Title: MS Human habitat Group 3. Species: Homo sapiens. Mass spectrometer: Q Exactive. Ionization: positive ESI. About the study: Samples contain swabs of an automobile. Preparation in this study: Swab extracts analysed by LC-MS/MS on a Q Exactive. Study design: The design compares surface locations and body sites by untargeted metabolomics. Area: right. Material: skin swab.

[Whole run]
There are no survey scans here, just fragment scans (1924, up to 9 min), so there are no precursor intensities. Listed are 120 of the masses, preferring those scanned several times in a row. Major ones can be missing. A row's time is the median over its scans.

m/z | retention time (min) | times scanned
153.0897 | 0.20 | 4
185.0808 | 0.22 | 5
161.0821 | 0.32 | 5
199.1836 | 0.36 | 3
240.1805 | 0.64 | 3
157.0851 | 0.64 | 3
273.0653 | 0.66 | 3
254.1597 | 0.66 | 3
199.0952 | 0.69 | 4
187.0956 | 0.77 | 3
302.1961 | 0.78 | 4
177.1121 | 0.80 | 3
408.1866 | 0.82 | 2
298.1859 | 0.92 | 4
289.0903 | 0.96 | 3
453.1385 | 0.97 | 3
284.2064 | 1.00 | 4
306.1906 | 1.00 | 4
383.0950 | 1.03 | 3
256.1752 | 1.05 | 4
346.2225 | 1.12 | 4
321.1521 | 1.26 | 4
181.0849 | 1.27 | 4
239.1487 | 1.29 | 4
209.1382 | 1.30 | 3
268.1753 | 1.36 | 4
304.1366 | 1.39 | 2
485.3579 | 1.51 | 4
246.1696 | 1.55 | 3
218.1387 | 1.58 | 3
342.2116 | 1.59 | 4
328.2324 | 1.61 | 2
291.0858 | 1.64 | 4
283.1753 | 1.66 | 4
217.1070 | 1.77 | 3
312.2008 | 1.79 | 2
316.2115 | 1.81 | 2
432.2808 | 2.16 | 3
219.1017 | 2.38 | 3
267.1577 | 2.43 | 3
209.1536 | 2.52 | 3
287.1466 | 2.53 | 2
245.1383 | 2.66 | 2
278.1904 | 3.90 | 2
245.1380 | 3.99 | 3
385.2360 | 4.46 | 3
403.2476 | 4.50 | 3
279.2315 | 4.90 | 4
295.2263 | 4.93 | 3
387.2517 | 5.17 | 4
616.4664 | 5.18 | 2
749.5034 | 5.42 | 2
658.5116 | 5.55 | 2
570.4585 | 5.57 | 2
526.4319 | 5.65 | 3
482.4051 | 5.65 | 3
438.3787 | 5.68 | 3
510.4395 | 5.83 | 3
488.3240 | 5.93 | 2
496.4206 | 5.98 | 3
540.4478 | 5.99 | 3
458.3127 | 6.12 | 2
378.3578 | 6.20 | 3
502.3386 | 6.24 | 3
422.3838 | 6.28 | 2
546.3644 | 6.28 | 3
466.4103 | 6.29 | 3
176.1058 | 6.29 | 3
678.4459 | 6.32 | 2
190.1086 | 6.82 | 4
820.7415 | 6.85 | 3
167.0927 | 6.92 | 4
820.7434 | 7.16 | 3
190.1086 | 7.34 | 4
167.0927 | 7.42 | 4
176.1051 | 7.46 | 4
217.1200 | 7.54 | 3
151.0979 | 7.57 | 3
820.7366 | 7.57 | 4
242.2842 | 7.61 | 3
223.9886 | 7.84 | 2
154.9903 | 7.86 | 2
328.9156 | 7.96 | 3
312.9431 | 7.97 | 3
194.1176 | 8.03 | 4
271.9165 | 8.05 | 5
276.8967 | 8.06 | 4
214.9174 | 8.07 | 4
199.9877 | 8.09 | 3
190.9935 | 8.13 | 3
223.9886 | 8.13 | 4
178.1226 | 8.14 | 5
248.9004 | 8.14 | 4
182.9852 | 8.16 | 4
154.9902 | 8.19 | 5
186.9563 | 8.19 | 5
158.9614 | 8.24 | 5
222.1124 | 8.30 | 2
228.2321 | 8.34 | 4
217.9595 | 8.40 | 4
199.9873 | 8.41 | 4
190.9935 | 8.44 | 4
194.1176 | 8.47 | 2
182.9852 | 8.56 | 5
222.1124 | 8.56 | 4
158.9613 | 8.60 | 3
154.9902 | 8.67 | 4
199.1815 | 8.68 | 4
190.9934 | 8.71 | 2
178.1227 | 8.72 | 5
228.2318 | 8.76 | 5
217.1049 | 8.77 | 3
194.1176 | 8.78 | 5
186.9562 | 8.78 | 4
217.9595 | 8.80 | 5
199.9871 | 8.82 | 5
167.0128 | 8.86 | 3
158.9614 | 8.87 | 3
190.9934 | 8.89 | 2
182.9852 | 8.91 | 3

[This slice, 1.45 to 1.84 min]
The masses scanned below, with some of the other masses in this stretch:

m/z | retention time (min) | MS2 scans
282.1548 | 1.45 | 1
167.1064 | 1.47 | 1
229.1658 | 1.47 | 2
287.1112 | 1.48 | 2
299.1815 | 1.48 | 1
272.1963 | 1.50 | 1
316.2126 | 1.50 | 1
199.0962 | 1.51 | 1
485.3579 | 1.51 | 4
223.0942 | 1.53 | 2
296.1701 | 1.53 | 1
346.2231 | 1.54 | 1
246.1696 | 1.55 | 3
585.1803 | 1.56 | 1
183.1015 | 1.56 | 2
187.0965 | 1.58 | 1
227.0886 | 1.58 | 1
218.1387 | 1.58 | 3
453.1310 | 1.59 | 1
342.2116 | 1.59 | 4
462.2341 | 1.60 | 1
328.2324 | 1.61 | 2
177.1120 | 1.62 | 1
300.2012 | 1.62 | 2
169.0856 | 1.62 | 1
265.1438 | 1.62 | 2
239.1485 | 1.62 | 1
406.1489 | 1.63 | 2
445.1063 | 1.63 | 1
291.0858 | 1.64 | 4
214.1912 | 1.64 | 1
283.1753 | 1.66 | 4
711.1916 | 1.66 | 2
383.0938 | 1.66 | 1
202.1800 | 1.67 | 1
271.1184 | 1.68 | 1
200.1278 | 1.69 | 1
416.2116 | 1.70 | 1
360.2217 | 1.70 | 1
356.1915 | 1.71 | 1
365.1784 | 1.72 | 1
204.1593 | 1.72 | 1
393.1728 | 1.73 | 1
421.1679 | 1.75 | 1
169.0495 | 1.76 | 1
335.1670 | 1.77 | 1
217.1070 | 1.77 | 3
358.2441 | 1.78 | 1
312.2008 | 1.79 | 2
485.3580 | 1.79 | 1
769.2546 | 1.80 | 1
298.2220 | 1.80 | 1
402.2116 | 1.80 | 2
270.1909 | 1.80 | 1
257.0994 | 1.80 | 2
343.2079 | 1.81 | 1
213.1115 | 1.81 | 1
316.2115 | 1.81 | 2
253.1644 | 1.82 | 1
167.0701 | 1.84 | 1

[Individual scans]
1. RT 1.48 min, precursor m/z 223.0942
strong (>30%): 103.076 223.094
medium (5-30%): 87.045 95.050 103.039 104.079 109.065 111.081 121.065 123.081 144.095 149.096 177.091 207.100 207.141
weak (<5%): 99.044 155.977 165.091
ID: Best ion formula, uncertain: C10H16NaO4+. A better scan would help confirm this.
Fragment ions: 87.045: C4H7O2+; 95.050: C6H7O+; 99.044: C5H7O2+; 103.039: C4H7O3+; 103.076: C5H11O2+; 109.065: C7H9O+; 111.081: C7H11O+; 121.065: C8H9O+; 123.081: C8H11O+; 149.096: C10H13O+; 165.091: C10H13O2+; 223.094: C10H16NaO4+ (precursor)

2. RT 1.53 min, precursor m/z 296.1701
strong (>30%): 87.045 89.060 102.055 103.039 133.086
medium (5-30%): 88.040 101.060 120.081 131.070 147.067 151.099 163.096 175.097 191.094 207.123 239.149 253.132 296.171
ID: Likely formula C12H25NO7 ([M+H]+, ion C12H26NO7+).
Chance of each structure for C12H25NO7 [M+H]+: NCC(=O)OCCOCCOCCOCCOCCO (in silico): 0.07; NC(=O)COCCOCCOCCOCCOCCO: 0.04; something else: 0.89
Fragment ions: 87.045: C4H7O2+; 88.040: C3H6NO2+; 89.060: C4H9O2+; 101.060: C5H9O2+; 102.055: C4H8NO2+; 103.039: C4H7O3+; 120.081: C8H10N+; 131.070: C6H11O3+; 163.096: C7H15O4+; 175.097: C8H15O4+; 207.123: C9H19O5+ (loss of C3H7NO2); 239.149: C10H23O6+ (loss of C2H3NO); 296.171: C12H26NO7+ (precursor)

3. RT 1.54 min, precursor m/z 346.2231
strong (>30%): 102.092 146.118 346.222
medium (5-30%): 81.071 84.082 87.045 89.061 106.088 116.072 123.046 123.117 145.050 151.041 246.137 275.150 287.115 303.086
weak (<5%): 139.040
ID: Likely formula C17H31NO6 ([M+H]+, ion C17H32NO6+). A better scan would help confirm this.
Chance of each structure for C17H31NO6 [M+H]+: CC1(C)CC(OC(=O)CCC(=O)OCCO)CC(C)(C)N1CCO (in silico): 0.11; CC1(C)CC(OCCOC(=O)CCC(=O)O)CC(C)(C)N1CCO (in silico): 0.04; something else: 0.85
Fragment ions: 102.092: C5H12NO+; 123.117: C9H15+; 145.050: C6H9O4+; 146.118: C7H16NO2+; 275.150: C13H23O6+ (loss of C4H9N); 346.222: C17H32NO6+ (precursor)

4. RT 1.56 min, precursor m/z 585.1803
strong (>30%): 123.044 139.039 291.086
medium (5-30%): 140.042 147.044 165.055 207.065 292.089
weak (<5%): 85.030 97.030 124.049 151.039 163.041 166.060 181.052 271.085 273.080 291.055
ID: The ion is C26H33O15+. Likely class: Flavonoids.
Fragment ions: 123.044: C7H7O2+; 139.039: C7H7O3+; 147.044: C9H7O2+; 151.039: C8H7O3+; 165.055: C9H9O3+; 207.065: C11H11O4+; 291.086: C15H15O6+

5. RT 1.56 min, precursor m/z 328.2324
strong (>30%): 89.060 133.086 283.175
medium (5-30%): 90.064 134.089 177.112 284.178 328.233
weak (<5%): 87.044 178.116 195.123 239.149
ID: [M+NH4]+ of C14H30O7; best candidate, uncertain: CCOCCOCCOCCOCCOCCOCCO.
Chance of each structure for C14H30O7 [M+NH4]+: CCOCCOCCOCCOCCOCCOCCO: 0.62; something else: 0.38
Fragment ions: 89.060: C4H9O2+; 195.123: C8H19O5+; 283.175: C12H27O7+ (loss of C2H7N); 328.233: C14H34NO7+ (precursor)

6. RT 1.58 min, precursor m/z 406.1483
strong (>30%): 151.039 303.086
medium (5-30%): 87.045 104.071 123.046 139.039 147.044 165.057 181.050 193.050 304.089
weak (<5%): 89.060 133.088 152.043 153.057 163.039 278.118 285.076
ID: Likely formula C20H23NO8 ([M+H]+, ion C20H24NO8+).
Chance of each structure for C20H23NO8 [M+H]+: O=C(O)CCCNCc1c(O)cc(O)c2c1OC(c1ccc(O)c(O)c1)C(O)C2 (in silico): 0.20; something else: 0.80
Fragment ions: 87.045: C4H7O2+; 104.071: C4H10NO2+; 139.039: C7H7O3+; 147.044: C9H7O2+; 151.039: C8H7O3+; 181.050: C9H9O4+; 193.050: C10H9O4+; 285.076: C16H13O5+; 303.086: C16H15O6+

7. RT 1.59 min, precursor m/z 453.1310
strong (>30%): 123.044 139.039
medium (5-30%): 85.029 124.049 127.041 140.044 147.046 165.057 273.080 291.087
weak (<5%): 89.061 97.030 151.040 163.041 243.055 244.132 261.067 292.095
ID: Low-mass fragments fit 123.044 C7H7O2+, 85.029 C4H5O2+. No confident formula. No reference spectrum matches.

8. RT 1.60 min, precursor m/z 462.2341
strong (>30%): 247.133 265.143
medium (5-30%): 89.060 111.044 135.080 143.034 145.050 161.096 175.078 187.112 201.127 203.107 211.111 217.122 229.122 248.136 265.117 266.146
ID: Likely formula C21H32O10 ([M+NH4]+, ion C21H36NO10+). Likely class: Prenol lipids.
Chance of each structure for C21H32O10 [M+NH4]+: dihydrophaseic acid 4-O-glucoside, CC(C=CC1(O)C2(C)COC1(C)CC(OC1OC(CO)C(O)C(O)C1O)C2)=CC(=O)O: 0.28; CC1C2(OC3OC(CO)C(O)C(O)C3O)CC34CC(=O)OC3(CC(O)C4C)C1(C)CO2: 0.05; something else: 0.67
Fragment ions: 89.060: C4H9O2+; 111.044: C6H7O2+; 135.080: C9H11O+; 143.034: C6H7O4+; 145.050: C6H9O4+; 161.096: C11H13O+; 187.112: C13H15O+; 201.127: C14H17O+; 203.107: C13H15O2+; 211.111: C15H15O+; 217.122: C14H17O2+; 229.122: C15H17O2+; 247.133: C15H19O3+; 265.143: C15H21O4+

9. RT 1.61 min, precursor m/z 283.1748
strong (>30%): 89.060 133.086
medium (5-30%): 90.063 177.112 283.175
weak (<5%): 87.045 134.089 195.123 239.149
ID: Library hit: Hexaethylene glycol; C12H26O7; [M+H]+; OCCOCCOCCOCCOCCOCCO.
Fragment ions: 87.045: C4H7O2+; 89.060: C4H9O2+; 195.123: C8H19O5+ (loss of C4H8O2); 239.149: C10H23O6+ (loss of C2H4O); 283.175: C12H27O7+ (precursor)

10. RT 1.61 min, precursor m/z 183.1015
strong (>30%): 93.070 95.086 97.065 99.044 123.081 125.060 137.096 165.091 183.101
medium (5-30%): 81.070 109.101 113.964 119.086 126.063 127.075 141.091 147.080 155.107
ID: The ion is C10H15O3+.
Fragment ions: 81.070: C6H9+; 93.070: C7H9+ (loss of C3H6O3); 95.086: C7H11+ (loss of C3H4O3); 97.065: C6H9O+ (loss of C4H6O2); 99.044: C5H7O2+ (loss of C5H8O); 109.101: C8H13+ (loss of C2H2O3); 119.086: C9H11+ (loss of CH2O2 + H2O); 123.081: C8H11O+ (loss of C2H4O2); 125.060: C7H9O2+ (loss of C3H6O); 127.075: C7H11O2+ (loss of C3H4O); 137.096: C9H13O+ (loss of CH2O2); 141.091: C8H13O2+ (loss of C2H2O); 147.080: C10H11O+ (loss of 2 H2O); 155.107: C9H15O2+ (loss of CO); 165.091: C10H13O2+ (loss of H2O); 183.101: C10H15O3+ (precursor)

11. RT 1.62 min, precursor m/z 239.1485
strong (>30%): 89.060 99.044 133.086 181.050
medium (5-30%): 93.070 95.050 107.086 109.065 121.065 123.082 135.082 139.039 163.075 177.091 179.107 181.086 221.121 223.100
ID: Best ion formula, uncertain: C10H23O6+. A better scan would help confirm this.

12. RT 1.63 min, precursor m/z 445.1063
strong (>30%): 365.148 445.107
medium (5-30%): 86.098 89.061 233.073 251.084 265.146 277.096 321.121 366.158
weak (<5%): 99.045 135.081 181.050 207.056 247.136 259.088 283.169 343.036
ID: Low-mass fragments fit 135.081 C9H11O+. No confident formula. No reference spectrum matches.

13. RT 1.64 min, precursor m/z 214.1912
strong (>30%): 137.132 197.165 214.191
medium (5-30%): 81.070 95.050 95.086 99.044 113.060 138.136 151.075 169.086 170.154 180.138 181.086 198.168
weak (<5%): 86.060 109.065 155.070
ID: Likely formula C11H23N3O ([M+H]+, ion C11H24N3O+).
Chance of each structure for C11H23N3O [M+H]+: (5-amino-1,3,3-trimethylcyclohexyl)methylurea, CC1(C)CC(N)CC(C)(CNC(N)=O)C1: 0.23; [3-(aminomethyl)-3,5,5-trimethylcyclohexyl]urea, CC1(C)CC(NC(N)=O)CC(C)(CN)C1: 0.04; something else: 0.73
Fragment ions: 81.070: C6H9+; 95.050: C6H7O+; 95.086: C7H11+; 109.065: C7H9O+; 137.132: C10H17+ (loss of CH7N3O); 170.154: C10H20NO+ (loss of CH4N2); 197.165: C11H21N2O+ (loss of NH3); 214.191: C11H24N3O+ (precursor)

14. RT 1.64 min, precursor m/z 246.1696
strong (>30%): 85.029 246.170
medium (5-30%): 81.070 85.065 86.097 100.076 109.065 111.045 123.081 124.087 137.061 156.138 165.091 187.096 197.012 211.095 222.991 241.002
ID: The ion is C12H24NO4+.
Fragment ions: 81.070: C6H9+; 85.029: C4H5O2+; 85.065: C5H9O+; 86.097: C5H12N+; 100.076: C5H10NO+; 109.065: C7H9O+; 111.045: C6H7O2+; 123.081: C8H11O+; 156.138: C9H18NO+ (loss of C3H6O3); 165.091: C10H13O2+; 187.096: C9H15O4+ (loss of C3H9N); 246.170: C12H24NO4+ (precursor)

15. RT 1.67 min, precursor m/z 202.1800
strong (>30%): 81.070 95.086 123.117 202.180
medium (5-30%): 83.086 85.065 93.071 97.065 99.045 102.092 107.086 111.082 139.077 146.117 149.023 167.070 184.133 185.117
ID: The ion is C11H24NO2+.
Fragment ions: 81.070: C6H9+; 83.086: C6H11+; 85.065: C5H9O+; 95.086: C7H11+; 97.065: C6H9O+; 99.045: C5H7O2+; 107.086: C8H11+; 123.117: C9H15+; 202.180: C11H24NO2+ (precursor)

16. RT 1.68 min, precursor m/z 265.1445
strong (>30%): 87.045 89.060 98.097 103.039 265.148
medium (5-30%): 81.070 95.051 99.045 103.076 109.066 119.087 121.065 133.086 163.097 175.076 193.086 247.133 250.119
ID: Likely formula C15H20O4 ([M+H]+, ion C15H21O4+). A better scan would help confirm this.
Fragment ions: 81.070: C6H9+; 87.045: C4H7O2+; 99.045: C5H7O2+; 103.039: C4H7O3+; 103.076: C5H11O2+; 121.065: C8H9O+; 163.097: C7H15O4+; 175.076: C11H11O2+ (loss of C4H10O2); 193.086: C11H13O3+ (loss of C4H8O); 247.133: C15H19O3+ (loss of H2O)

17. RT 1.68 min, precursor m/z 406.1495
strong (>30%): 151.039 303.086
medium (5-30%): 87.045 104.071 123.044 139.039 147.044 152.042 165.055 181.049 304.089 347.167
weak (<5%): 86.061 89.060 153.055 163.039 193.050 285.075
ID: Likely formula C20H23NO8 ([M+H]+, ion C20H24NO8+).
Chance of each structure for C20H23NO8 [M+H]+: O=C(O)CCCNCc1c(O)cc(O)c2c1OC(c1ccc(O)c(O)c1)C(O)C2 (in silico): 0.20; something else: 0.80
Fragment ions: 87.045: C4H7O2+; 104.071: C4H10NO2+; 123.044: C7H7O2+; 139.039: C7H7O3+; 147.044: C9H7O2+; 151.039: C8H7O3+; 165.055: C9H9O3+; 181.049: C9H9O4+; 193.050: C10H9O4+; 303.086: C16H15O6+

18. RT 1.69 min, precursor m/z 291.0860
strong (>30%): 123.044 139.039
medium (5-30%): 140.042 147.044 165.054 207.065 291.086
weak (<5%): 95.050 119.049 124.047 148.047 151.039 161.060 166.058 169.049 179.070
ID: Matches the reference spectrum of epicatechin. Formula C15H14O6, ion [M+H]+, structure Oc1cc(O)c2c(c1)OC(c1ccc(O)c(O)c1)C(O)C2. The isomer 3`,4,4`,5,7-Pentahydroxyflavan (Oc1cc(O)c2c(c1)OC(c1ccc(O)c(O)c1)CC2O) fits about as well.
Fragment ions: 95.050: C6H7O+; 119.049: C8H7O+; 123.044: C7H7O2+; 139.039: C7H7O3+; 147.044: C9H7O2+; 151.039: C8H7O3+; 161.060: C10H9O2+; 165.054: C9H9O3+; 169.049: C8H9O4+; 179.070: C10H11O3+; 207.065: C11H11O4+ (loss of C4H4O2); 291.086: C15H15O6+ (precursor)

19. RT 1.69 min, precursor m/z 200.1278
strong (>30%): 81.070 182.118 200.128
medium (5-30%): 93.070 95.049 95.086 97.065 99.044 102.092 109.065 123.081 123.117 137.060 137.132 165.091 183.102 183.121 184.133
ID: The ion is C10H18NO3+.
Fragment ions: 81.070: C6H9+; 93.070: C7H9+; 95.049: C6H7O+; 95.086: C7H11+; 97.065: C6H9O+; 99.044: C5H7O2+; 109.065: C7H9O+ (loss of C3H9NO2); 123.081: C8H11O+ (loss of C2H7NO2); 123.117: C9H15+ (loss of CH3NO3); 137.060: C8H9O2+; 165.091: C10H13O2+ (loss of H2O + NH3); 182.118: C10H16NO2+ (loss of H2O); 183.102: C10H15O3+ (loss of NH3); 200.128: C10H18NO3+ (precursor)

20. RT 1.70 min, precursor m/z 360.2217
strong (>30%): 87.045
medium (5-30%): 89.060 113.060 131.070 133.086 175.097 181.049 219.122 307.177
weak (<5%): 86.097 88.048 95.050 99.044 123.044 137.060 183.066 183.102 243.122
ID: Best ion formula, uncertain: C14H34NO9+.
Fragment ions: 87.045: C4H7O2+; 89.060: C4H9O2+; 95.050: C6H7O+; 113.060: C6H9O2+; 131.070: C6H11O3+; 137.060: C8H9O2+; 175.097: C8H15O4+; 181.049: C9H9O4+; 307.177: C14H27O7+ (loss of 2 H2O + NH3)

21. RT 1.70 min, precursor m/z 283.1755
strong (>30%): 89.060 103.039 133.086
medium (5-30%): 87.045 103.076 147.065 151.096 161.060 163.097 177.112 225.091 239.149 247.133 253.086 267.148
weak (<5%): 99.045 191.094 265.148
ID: [M+H]+ of C12H26O7, probably Hexaethylene glycol, OCCOCCOCCOCCOCCOCCO. A better scan would help confirm this.
Chance of each structure for C12H26O7 [M+H]+: Hexaethylene glycol, OCCOCCOCCOCCOCCOCCO: 0.76; something else: 0.24
Fragment ions: 87.045: C4H7O2+; 89.060: C4H9O2+; 99.045: C5H7O2+; 103.039: C4H7O3+; 103.076: C5H11O2+; 147.065: C6H11O4+; 151.096: C6H15O4+; 163.097: C7H15O4+; 239.149: C10H23O6+ (loss of C2H4O)

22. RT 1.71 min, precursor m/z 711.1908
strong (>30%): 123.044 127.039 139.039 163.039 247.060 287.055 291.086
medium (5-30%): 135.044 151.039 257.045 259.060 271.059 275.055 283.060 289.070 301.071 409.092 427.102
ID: Likely formula C35H34O16 ([M+H]+, ion C35H35O16+).
Chance of each structure for C35H34O16 [M+H]+: Oc1cc(O)c2c(c1)OC(c1ccc(O)c(O)c1)C(OC1OCC(O)C(O)C1O)C2c1c(O)cc(O)c2c1OC(c1ccc(O)c(O)c1)C(O)C2 (in silico): 0.16; Oc1cc(O)c2c(c1)OC(c1ccc(O)c(O)c1)C(O)C2c1c(OC2OCC(O)C(O)C2O)cc(O)c2c1OC(c1ccc(O)c(O)c1)C(O)C2: 0.06; something else: 0.78
Fragment ions: 123.044: C7H7O2+; 127.039: C6H7O3+; 135.044: C8H7O2+; 139.039: C7H7O3+; 151.039: C8H7O3+; 163.039: C9H7O3+; 247.060: C13H11O5+; 257.045: C14H9O5+; 259.060: C14H11O5+; 271.059: C15H11O5+; 275.055: C14H11O6+; 283.060: C16H11O5+; 287.055: C15H11O6+; 289.070: C15H13O6+; 291.086: C15H15O6+; 301.071: C16H13O6+; 409.092: C22H17O8+; 427.102: C22H19O9+

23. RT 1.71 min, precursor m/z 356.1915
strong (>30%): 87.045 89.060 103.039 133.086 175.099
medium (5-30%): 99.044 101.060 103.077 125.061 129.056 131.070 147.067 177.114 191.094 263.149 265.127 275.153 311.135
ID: The ion is C14H30NO9+.
Fragment ions: 87.045: C4H7O2+; 89.060: C4H9O2+; 99.044: C5H7O2+; 101.060: C5H9O2+; 103.039: C4H7O3+; 131.070: C6H11O3+; 175.099: C11H13NO+•; 263.149: C12H23O6+ (loss of C2H7NO3); 265.127: C11H21O7+ (loss of C3H9NO2); 311.135: C12H23O9+ (loss of C2H7N)

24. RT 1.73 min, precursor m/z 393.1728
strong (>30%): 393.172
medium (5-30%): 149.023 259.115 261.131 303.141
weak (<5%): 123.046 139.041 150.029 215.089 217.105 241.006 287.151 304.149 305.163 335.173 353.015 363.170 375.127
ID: Mass differences fit C5H8O4 to 261.131. No confident formula. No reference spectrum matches.

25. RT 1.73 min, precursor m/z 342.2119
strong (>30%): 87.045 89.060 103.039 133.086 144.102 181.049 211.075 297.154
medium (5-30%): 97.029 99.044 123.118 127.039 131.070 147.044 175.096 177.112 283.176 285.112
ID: Best ion formula, uncertain: C14H32NO8+.
Fragment ions: 87.045: C4H7O2+; 89.060: C4H9O2+; 97.029: C5H5O2+; 99.044: C5H7O2+; 103.039: C4H7O3+; 127.039: C6H7O3+; 131.070: C6H11O3+; 147.044: C9H7O2+; 175.096: C8H15O4+; 181.049: C9H9O4+; 283.176: C12H27O7+ (loss of C2H5NO); 297.154: C12H25O8+ (loss of C2H7N)

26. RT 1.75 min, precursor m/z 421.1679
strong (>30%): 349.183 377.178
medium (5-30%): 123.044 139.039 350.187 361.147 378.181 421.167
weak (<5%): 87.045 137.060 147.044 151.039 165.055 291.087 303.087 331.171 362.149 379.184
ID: Likely formula C16H30O11 ([M+Na]+, ion C16H30NaO11+).
Fragment ions: 123.044: C7H7O2+; 139.039: C7H7O3+; 165.055: C9H9O3+; 349.183: C14H30NaO8+ (loss of C2O3); 361.147: C14H26NaO9+ (loss of C2H4O2); 377.178: C15H30NaO9+ (loss of CO2); 421.167: C16H30NaO11+ (precursor)

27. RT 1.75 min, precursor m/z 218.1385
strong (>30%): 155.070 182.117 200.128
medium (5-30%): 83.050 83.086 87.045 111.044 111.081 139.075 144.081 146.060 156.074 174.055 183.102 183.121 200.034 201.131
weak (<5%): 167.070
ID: The ion is C10H20NO4+.
Fragment ions: 83.050: C5H7O+; 83.086: C6H11+; 87.045: C4H7O2+; 111.044: C6H7O2+; 111.081: C7H11O+; 139.075: C8H11O2+; 155.070: C8H11O3+; 182.117: C10H16NO2+ (loss of 2 H2O); 183.102: C10H15O3+ (loss of H2O + NH3); 200.128: C10H18NO3+ (loss of H2O)

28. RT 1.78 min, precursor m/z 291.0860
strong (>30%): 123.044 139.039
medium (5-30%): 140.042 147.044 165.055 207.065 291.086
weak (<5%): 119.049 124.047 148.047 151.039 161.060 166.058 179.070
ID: Neutral formula C15H14O6 ([M+H]+); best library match epicatechin, SMILES Oc1cc(O)c2c(c1)OC(c1ccc(O)c(O)c1)C(O)C2. Ambiguous: 3`,4,4`,5,7-Pentahydroxyflavan (Oc1cc(O)c2c(c1)OC(c1ccc(O)c(O)c1)CC2O) fits too.
Fragment ions: 119.049: C8H7O+; 123.044: C7H7O2+; 139.039: C7H7O3+; 147.044: C9H7O2+; 151.039: C8H7O3+; 161.060: C10H9O2+; 165.055: C9H9O3+; 179.070: C10H11O3+; 207.065: C11H11O4+ (loss of C4H4O2); 291.086: C15H15O6+ (precursor)

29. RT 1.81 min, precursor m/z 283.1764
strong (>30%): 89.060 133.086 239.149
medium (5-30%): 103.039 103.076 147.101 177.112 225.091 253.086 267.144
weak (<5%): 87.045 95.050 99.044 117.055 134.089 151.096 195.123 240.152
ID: Formula C12H26O7, ion [M+H]+. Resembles Hexaethylene glycol (OCCOCCOCCOCCOCCOCCO) but not peak for peak; possibly an isomer.
Fragment ions: 87.045: C4H7O2+; 89.060: C4H9O2+; 151.096: C6H15O4+; 195.123: C8H19O5+ (loss of C4H8O2); 239.149: C10H23O6+ (loss of C2H4O)

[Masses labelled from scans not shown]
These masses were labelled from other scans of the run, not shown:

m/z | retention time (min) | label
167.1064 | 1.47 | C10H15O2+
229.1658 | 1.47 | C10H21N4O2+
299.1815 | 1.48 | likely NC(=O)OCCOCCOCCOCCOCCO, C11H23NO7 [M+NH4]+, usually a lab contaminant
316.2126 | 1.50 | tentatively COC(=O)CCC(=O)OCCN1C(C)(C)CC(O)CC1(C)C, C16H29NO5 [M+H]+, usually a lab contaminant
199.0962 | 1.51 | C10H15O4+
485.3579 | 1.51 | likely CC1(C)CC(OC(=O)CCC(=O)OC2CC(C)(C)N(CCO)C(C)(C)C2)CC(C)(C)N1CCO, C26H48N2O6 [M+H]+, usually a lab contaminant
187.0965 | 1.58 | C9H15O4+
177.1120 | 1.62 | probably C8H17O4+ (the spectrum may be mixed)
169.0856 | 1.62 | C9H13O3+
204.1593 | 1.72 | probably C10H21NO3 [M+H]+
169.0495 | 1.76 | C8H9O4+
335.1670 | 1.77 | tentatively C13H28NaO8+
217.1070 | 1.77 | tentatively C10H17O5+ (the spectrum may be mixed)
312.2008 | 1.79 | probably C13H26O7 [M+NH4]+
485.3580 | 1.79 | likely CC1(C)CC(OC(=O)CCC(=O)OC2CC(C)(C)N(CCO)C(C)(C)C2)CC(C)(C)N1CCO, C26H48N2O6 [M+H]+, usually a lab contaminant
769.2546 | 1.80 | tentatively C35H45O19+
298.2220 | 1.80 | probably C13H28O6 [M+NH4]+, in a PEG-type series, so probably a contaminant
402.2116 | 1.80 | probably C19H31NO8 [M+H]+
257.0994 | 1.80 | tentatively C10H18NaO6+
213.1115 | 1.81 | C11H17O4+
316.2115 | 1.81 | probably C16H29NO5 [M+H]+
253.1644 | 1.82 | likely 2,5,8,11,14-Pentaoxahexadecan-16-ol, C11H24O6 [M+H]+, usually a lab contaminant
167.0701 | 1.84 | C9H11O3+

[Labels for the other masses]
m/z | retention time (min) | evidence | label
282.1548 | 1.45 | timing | probably [M+H]+ of the molecule that gives 299.1815 (likely NC(=O)OCCOCCOCCOCCOCCO), usually a lab contaminant
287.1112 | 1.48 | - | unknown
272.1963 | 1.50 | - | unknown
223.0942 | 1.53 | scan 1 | tentatively C10H16NaO4+
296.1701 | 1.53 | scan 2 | probably C12H25NO7 [M+H]+
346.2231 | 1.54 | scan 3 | probably C17H31NO6 [M+H]+
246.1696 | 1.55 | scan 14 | C12H24NO4+
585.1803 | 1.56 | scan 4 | C26H33O15+
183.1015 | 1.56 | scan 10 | C10H15O3+
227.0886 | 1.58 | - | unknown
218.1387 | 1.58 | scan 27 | C10H20NO4+
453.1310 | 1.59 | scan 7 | unknown
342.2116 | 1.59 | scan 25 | tentatively C14H32NO8+, in a PEG-type series, so probably a contaminant
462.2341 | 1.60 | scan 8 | probably C21H32O10 [M+NH4]+
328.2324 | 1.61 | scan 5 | tentatively CCOCCOCCOCCOCCOCCOCCO, C14H30O7 [M+NH4]+, usually a lab contaminant
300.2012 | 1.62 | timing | probably [M+NH4]+ of the molecule that gives 283.1753 (putatively Hexaethylene glycol), usually a lab contaminant
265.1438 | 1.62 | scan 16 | probably C15H20O4 [M+H]+
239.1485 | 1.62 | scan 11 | tentatively C10H23O6+, in a PEG-type series, so probably a contaminant
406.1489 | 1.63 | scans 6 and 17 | probably C20H23NO8 [M+H]+
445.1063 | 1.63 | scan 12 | unknown
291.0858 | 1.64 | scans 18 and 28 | putatively epicatechin or an isomer, C15H14O6 [M+H]+
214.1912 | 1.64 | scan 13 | probably C11H23N3O [M+H]+
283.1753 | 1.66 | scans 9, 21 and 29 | putatively Hexaethylene glycol, C12H26O7 [M+H]+, usually a lab contaminant
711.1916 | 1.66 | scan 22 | probably C35H34O16 [M+H]+
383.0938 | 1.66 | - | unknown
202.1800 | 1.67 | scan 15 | C11H24NO2+
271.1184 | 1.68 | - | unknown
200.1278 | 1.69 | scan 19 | C10H18NO3+
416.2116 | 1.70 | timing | probably [M+NH4]+ of the molecule that gives 421.1679 (C16H30O11)
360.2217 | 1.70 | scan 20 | tentatively C14H34NO9+
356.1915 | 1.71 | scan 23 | C14H30NO9+
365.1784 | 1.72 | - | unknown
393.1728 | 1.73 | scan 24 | unknown
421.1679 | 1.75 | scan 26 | probably C16H30O11 [M+Na]+
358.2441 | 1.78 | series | likely a PEG-type polymer or detergent, in a series with steps of C2H4O
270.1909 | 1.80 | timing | probably [M+NH4]+ of the molecule that gives 253.1644 (likely 2,5,8,11,14-Pentaoxahexadecan-16-ol), usually a lab contaminant
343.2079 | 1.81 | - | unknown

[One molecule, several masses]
- At 1.48 min, 2 masses probably come from one molecule, likely NC(=O)OCCOCCOCCOCCOCCO (C11H23NO7), usually a lab contaminant: 299.1815 [M+NH4]+ and 282.1548 [M+H]+.
- At 1.66 min, 2 masses probably come from one molecule, putatively Hexaethylene glycol (C12H26O7), usually a lab contaminant: 283.1753 [M+H]+ and 300.2012 [M+NH4]+.
- At 1.75 min, 2 masses probably come from one molecule, C16H30O11: 421.1679 [M+Na]+ and 416.2116 [M+NH4]+.
- At 1.82 min, 2 masses probably come from one molecule, likely 2,5,8,11,14-Pentaoxahexadecan-16-ol (C11H24O6), usually a lab contaminant: 253.1644 [M+H]+ and 270.1909 [M+NH4]+.